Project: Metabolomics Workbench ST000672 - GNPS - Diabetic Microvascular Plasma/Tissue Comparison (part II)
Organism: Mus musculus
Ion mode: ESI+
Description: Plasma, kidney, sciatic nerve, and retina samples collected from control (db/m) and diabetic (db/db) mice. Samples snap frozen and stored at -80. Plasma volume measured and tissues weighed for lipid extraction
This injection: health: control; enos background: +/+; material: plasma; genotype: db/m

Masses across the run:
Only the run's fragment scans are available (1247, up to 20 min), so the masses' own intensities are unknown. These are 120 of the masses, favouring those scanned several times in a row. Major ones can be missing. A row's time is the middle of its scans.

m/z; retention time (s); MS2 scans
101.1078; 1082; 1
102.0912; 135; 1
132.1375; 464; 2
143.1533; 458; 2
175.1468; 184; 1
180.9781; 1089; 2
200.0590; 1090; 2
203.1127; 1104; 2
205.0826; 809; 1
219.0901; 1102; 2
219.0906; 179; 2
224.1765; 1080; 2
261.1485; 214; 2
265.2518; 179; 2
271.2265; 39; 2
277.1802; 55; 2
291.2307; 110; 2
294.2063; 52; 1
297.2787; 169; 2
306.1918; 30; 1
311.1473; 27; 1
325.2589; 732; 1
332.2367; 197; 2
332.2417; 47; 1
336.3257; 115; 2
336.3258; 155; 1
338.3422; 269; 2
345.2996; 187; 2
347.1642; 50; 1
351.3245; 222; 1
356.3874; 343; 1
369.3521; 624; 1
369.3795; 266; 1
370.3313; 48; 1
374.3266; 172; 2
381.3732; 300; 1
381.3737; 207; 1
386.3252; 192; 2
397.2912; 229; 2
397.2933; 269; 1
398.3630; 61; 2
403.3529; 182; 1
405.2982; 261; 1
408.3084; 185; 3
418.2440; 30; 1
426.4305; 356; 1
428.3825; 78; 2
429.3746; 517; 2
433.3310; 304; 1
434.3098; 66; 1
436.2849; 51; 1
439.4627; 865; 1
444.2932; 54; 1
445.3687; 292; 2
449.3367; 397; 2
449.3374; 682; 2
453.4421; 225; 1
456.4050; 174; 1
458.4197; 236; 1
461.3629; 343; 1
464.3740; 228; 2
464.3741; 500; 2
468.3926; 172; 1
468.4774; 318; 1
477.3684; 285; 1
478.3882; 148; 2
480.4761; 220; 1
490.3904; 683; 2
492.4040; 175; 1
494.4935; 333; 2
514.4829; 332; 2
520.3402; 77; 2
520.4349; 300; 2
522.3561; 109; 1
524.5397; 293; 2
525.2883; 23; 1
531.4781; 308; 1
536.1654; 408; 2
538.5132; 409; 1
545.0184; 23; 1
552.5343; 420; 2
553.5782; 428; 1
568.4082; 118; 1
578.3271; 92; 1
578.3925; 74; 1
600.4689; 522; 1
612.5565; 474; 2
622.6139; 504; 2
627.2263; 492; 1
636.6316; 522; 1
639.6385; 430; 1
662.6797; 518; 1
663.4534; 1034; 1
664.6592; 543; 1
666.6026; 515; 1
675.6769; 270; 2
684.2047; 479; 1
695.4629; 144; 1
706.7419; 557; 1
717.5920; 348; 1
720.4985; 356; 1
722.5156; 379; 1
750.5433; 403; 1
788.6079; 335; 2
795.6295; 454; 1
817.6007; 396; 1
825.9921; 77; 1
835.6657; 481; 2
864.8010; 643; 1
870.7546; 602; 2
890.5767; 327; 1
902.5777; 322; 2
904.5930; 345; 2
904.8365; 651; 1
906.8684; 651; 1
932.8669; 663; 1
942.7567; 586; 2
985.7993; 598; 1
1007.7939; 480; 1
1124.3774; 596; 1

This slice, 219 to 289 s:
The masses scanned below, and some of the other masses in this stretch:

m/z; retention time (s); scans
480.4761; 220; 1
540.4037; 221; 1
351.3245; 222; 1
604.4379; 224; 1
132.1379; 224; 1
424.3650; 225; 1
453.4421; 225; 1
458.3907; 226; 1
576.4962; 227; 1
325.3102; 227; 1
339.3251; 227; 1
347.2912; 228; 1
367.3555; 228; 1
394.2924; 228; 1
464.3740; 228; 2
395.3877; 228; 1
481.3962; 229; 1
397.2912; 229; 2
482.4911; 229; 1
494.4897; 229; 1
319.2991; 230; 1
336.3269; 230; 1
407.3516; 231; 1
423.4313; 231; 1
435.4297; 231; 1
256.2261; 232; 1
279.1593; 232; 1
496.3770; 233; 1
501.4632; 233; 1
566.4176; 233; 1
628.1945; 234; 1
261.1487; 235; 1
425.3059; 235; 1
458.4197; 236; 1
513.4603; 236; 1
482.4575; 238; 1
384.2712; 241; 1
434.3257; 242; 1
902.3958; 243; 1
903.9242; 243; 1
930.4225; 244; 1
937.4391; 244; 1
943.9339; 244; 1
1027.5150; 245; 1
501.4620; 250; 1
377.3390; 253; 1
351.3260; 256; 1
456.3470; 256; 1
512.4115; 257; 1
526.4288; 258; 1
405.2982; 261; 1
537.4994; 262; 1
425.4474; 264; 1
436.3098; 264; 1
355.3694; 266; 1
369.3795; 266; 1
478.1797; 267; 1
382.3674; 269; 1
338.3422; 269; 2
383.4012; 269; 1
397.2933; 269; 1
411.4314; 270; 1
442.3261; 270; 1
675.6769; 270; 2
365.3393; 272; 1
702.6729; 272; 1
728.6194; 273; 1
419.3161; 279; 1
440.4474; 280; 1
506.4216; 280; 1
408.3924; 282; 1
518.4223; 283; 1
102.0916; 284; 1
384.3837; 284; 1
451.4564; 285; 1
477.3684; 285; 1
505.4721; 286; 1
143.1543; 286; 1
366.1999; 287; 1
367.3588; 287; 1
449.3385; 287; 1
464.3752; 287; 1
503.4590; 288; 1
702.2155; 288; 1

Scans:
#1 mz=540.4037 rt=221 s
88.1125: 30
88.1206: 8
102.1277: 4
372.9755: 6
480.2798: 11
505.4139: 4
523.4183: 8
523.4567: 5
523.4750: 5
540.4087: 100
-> Fragments with one fitting formula: 102.1277 C6H16N+, 88.1125 C5H14N+. Formula: undetermined. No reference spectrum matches.

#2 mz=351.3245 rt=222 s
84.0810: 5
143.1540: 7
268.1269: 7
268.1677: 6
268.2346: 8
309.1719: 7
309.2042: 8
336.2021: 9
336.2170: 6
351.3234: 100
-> Fragments with one fitting formula: 143.1540 C8H19N2+, 84.0810 C5H10N+. Often a marker: 84.0810 (lysine or pipecolate immonium); isomers are possible. Formula: undetermined. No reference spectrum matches.

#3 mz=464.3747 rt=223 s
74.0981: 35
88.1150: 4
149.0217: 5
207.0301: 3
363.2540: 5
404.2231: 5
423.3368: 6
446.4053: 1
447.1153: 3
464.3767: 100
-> Best ion formula, uncertain: C28H50NO4+. A better scan would help confirm this.

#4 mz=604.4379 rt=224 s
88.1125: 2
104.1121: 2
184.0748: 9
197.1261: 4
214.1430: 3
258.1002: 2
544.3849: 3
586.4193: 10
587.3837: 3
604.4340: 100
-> Best ion formula, uncertain: C32H63NO7P+. A better scan would help confirm this.

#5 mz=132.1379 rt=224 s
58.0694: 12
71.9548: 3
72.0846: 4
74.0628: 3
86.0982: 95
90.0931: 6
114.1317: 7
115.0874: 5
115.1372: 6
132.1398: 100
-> Best ion formula, uncertain: C7H18NO+. A better scan would help confirm this. Much of the strong signal is not assigned to this ion.

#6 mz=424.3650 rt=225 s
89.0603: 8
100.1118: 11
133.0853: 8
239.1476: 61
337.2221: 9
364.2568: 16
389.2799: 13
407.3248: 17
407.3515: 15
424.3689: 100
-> Fragments with one fitting formula: 100.1118 C6H14N+, 89.0603 C4H9O2+. Formula: undetermined. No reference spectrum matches.

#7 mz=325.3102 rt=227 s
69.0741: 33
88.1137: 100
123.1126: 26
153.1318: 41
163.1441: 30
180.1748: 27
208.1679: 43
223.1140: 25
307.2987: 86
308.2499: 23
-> Best ion formula, uncertain: C21H41O2+.

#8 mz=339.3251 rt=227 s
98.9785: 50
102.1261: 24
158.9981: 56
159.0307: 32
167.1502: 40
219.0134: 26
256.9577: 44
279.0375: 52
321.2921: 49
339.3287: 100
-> Best ion formula, uncertain: C22H43O2+. Much of the strong signal is not assigned to this ion.

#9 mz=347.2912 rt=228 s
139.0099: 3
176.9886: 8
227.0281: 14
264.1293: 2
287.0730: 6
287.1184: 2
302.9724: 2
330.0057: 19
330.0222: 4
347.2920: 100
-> Best ion formula, uncertain: C21H40NaO2+. This ion alone may not settle the call.

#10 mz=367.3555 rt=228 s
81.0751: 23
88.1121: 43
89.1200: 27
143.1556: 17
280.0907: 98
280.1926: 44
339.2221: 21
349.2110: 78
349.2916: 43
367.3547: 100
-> Fragments with one fitting formula: 143.1556 C8H19N2+, 88.1121 C5H14N+. Formula: undetermined. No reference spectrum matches.

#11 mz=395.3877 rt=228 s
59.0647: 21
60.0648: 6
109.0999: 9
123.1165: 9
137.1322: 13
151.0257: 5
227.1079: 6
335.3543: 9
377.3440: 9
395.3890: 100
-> Best ion formula, uncertain: C26H51O2+. A better scan would help confirm this.

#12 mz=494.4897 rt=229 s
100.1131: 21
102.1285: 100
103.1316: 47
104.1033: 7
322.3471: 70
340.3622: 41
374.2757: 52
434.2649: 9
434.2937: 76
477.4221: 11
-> Best ion formula, uncertain: C32H64NO2+. A better scan would help confirm this.

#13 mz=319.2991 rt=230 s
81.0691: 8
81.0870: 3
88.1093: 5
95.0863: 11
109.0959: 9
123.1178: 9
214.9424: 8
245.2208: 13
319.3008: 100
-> Best ion formula, uncertain: C22H39O+. This ion alone may not settle the call.

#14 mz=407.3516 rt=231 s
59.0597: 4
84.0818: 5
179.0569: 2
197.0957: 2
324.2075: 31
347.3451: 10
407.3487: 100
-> Fragments with one fitting formula: 84.0818 C5H10N+, 59.0597 C2H7N2+. Often a marker: 84.0818 (lysine or pipecolate immonium); isomers are possible. Formula: undetermined. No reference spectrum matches.

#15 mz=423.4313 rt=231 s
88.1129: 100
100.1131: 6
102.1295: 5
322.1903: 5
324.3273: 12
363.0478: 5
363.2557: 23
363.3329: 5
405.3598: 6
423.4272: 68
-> Fragments with one fitting formula: 100.1131 C6H14N+, 88.1129 C5H14N+. Tentative formulas, best first: C27H55N2O+ 0.15. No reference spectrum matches.

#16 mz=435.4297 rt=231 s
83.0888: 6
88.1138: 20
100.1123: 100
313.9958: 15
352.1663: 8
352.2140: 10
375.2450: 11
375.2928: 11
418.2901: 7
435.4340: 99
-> Best ion formula, uncertain: C28H55N2O+. A better scan would help confirm this.
Assigned peaks:
- 100.1123: C6H14N+
- 435.4340: precursor

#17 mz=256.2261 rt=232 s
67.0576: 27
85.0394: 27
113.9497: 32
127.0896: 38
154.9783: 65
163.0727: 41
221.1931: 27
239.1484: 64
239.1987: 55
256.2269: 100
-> Formula: undetermined. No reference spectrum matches.

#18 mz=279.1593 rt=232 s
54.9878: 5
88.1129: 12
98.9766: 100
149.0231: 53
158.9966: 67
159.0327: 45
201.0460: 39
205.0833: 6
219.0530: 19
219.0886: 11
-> Best ion formula, uncertain: C16H23O4+. Possibly formed in the source. Much of the strong signal is not assigned to this ion.

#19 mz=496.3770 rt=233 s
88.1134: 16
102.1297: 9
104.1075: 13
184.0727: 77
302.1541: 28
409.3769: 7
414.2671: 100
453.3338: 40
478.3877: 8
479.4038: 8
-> Best ion formula, uncertain: C25H55NO6P+.
Assigned peaks:
- 88.1134: C5H14N+
- 104.1075: C5H14NO+
- 184.0727: C5H15NO4P+
- 453.3338: C23H50O6P+ (loss of C2H5N)

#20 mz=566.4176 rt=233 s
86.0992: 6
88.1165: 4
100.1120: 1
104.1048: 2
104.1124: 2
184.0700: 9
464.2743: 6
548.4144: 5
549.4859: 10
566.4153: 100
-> Ion formula C29H61NO7P+; adduct and structure open.

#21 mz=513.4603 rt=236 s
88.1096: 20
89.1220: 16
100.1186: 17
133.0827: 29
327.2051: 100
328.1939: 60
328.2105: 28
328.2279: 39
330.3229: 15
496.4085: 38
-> Formula: undetermined. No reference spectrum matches.

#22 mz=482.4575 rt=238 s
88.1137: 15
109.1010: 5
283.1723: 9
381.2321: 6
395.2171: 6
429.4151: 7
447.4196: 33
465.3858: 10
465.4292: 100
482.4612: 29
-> Neutral losses: H2O + NH3 to 447.4196. Tentative formulas, best first: C30H60NO3+ 0.86. Assuming C30H60NO3+: assigned product ions: 465.4292 C30H57O3+, 447.4196 C30H55O2+, 109.1010 C8H13+. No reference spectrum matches.

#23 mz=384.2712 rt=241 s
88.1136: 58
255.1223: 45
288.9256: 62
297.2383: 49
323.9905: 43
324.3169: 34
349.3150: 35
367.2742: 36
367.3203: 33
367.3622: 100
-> Fragments with one fitting formula: 88.1136 C5H14N+. Formula: undetermined. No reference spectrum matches.

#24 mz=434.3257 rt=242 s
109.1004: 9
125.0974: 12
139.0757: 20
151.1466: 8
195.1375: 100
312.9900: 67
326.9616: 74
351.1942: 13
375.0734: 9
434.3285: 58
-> Ion formula C26H44NO4+; adduct and structure open. A better scan would help confirm this.

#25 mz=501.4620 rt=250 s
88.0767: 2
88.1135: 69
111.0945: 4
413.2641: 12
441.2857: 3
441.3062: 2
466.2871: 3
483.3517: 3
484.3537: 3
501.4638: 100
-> Fragments with one fitting formula: 88.1135 C5H14N+. Tentative formulas, best first: C29H61N2O4+ 0.14. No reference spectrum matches.

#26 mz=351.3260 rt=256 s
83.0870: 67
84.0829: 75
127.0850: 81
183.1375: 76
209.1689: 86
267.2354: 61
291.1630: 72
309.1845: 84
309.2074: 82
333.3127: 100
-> Fragments with one fitting formula: 83.0870 C6H11+. Formula: undetermined. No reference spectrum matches.

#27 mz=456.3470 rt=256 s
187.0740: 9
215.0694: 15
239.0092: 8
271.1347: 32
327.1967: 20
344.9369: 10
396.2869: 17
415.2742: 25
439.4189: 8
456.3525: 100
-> Best ion formula, uncertain: C29H46NO3+.

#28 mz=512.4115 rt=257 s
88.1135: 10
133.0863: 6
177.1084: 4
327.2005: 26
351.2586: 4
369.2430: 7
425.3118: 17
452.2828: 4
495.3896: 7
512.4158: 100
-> Best ion formula, uncertain: C26H58NO8+. A better scan would help confirm this.
Assigned peaks:
- 133.0863: C6H13O3+
- 327.2005: C14H31O8+ (loss of C12H27N)
- 425.3118: C21H45O8+ (loss of C5H13N)
- 495.3896: C26H55O8+ (loss of NH3)
- 512.4158: precursor

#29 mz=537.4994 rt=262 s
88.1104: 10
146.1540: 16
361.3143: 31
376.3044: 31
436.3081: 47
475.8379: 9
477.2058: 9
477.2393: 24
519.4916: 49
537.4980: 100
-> Neutral losses: H2O to 519.4916. Fragments with one fitting formula: 146.1540 C8H20NO+. Formula: undetermined. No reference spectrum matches.

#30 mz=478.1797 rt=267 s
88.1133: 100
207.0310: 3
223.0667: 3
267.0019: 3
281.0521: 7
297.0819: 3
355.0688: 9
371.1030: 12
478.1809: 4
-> Reads as siloxane background ion. A better scan would help confirm this.

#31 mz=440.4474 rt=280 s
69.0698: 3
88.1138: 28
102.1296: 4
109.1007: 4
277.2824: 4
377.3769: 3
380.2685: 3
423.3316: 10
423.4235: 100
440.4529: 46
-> Best ion formula, uncertain: C28H58NO2+. A better scan would help confirm this.
Assigned peaks:
- 423.4235: C28H55O2+ (loss of NH3)
- 440.4529: precursor

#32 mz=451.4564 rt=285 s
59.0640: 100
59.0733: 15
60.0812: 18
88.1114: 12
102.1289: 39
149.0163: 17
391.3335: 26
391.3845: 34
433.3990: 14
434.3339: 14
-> Fragments with one fitting formula: 102.1289 C6H16N+, 88.1114 C5H14N+, 60.0812 C3H10N+. Formula: undetermined. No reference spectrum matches.

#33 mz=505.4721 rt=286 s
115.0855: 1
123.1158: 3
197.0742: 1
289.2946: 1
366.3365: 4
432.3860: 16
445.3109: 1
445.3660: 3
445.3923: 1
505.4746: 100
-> Tentative formulas, best first: C32H61N2O2+ 0.26. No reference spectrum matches.

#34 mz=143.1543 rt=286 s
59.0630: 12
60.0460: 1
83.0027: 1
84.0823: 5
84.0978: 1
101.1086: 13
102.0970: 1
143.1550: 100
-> C8H19N2+; most likely C8H18N2 as [M+H]+. No structure assigned.
Ranked candidates for C8H18N2 [M+H]+:
- N,N'-di(propan-2-yl)ethene-1,2-diamine, CC(C)NC=CNC(C)C (6%)
- N,N'-di(propan-2-yl)ethanimidamide, CC(=NC(C)C)NC(C)C (6%)
- none of these (88%)
Assigned peaks:
- 84.0823: C5H10N+ (loss of C3H9N)
- 101.1086: C5H13N2+ (loss of C3H6)
- 143.1550: precursor

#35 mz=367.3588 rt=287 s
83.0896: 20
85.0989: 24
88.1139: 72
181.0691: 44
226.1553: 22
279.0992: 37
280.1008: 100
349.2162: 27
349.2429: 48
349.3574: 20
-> Formula: undetermined. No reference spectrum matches.

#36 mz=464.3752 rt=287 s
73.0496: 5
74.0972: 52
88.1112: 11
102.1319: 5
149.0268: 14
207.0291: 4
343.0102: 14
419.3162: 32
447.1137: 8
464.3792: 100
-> Best ion formula, uncertain: C28H50NO4+.
Assigned peaks:
- 74.0972: C4H12N+
- 88.1112: C5H14N+
- 419.3162: C26H43O4+ (loss of C2H7N)
- 464.3792: precursor

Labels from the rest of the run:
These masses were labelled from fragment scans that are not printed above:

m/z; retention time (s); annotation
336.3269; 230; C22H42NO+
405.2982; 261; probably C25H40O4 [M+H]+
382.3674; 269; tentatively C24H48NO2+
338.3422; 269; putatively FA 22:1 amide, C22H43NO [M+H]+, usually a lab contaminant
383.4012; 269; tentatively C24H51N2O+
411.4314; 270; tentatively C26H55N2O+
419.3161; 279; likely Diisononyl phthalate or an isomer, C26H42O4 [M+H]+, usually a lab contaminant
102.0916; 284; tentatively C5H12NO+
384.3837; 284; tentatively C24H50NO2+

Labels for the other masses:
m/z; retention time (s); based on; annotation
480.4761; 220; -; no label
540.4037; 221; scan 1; no label
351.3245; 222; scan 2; no label
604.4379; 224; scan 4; tentatively C32H63NO7P+
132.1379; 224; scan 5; tentatively C7H18NO+ (the spectrum may be mixed)
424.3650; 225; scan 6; no label
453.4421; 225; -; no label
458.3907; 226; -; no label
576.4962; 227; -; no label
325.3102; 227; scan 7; tentatively C21H41O2+
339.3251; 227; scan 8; tentatively C22H43O2+ (the spectrum may be mixed)
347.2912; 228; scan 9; tentatively C21H40NaO2+
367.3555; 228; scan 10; no label
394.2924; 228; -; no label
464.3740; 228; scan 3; tentatively C28H50NO4+
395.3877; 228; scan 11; tentatively C26H51O2+
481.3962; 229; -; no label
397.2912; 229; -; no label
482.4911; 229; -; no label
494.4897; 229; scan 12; tentatively C32H64NO2+
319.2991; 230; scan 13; tentatively C22H39O+
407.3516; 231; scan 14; no label
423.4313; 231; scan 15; no label
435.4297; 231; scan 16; tentatively C28H55N2O+
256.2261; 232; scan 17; no label
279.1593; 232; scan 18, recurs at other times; tentatively C16H23O4+ (the spectrum may be mixed) (perhaps background, or a peak's tail)
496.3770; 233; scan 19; tentatively C25H55NO6P+
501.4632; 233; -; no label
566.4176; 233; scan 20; probably C29H61NO7P+
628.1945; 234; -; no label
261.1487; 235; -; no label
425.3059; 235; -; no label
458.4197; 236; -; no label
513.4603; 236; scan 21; no label
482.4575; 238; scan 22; no label
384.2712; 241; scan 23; no label
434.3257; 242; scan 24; probably C26H44NO4+
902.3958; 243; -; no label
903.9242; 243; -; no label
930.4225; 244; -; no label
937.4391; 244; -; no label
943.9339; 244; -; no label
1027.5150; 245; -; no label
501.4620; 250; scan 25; no label
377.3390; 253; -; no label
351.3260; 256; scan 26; no label
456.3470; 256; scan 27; tentatively C29H46NO3+
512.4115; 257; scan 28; tentatively C26H58NO8+
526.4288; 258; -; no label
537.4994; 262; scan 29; no label
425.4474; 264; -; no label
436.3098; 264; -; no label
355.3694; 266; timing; probably [M+NH4]+ of the molecule that gives 338.3422 (putatively FA 22:1 amide), usually a lab contaminant
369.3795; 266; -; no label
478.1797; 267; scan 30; probably a siloxane background ion
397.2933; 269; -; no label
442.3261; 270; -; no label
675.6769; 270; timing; probably [2M+H]+ of the molecule that gives 338.3422 (putatively FA 22:1 amide), usually a lab contaminant
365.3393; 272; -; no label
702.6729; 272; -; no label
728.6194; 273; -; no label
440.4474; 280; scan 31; tentatively C28H58NO2+
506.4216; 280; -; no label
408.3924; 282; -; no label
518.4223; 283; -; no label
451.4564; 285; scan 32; no label
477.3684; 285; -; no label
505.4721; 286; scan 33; no label
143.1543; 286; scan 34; probably C8H18N2 [M+H]+
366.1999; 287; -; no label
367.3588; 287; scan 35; no label
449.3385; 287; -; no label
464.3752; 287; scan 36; tentatively C28H50NO4+
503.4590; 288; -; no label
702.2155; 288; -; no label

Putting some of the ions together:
- At 269 s, 3 masses probably come from one molecule, putatively FA 22:1 amide (C22H43NO), usually a lab contaminant: 338.3422 [M+H]+, 355.3694 [M+NH4]+ and 675.6769 [2M+H]+.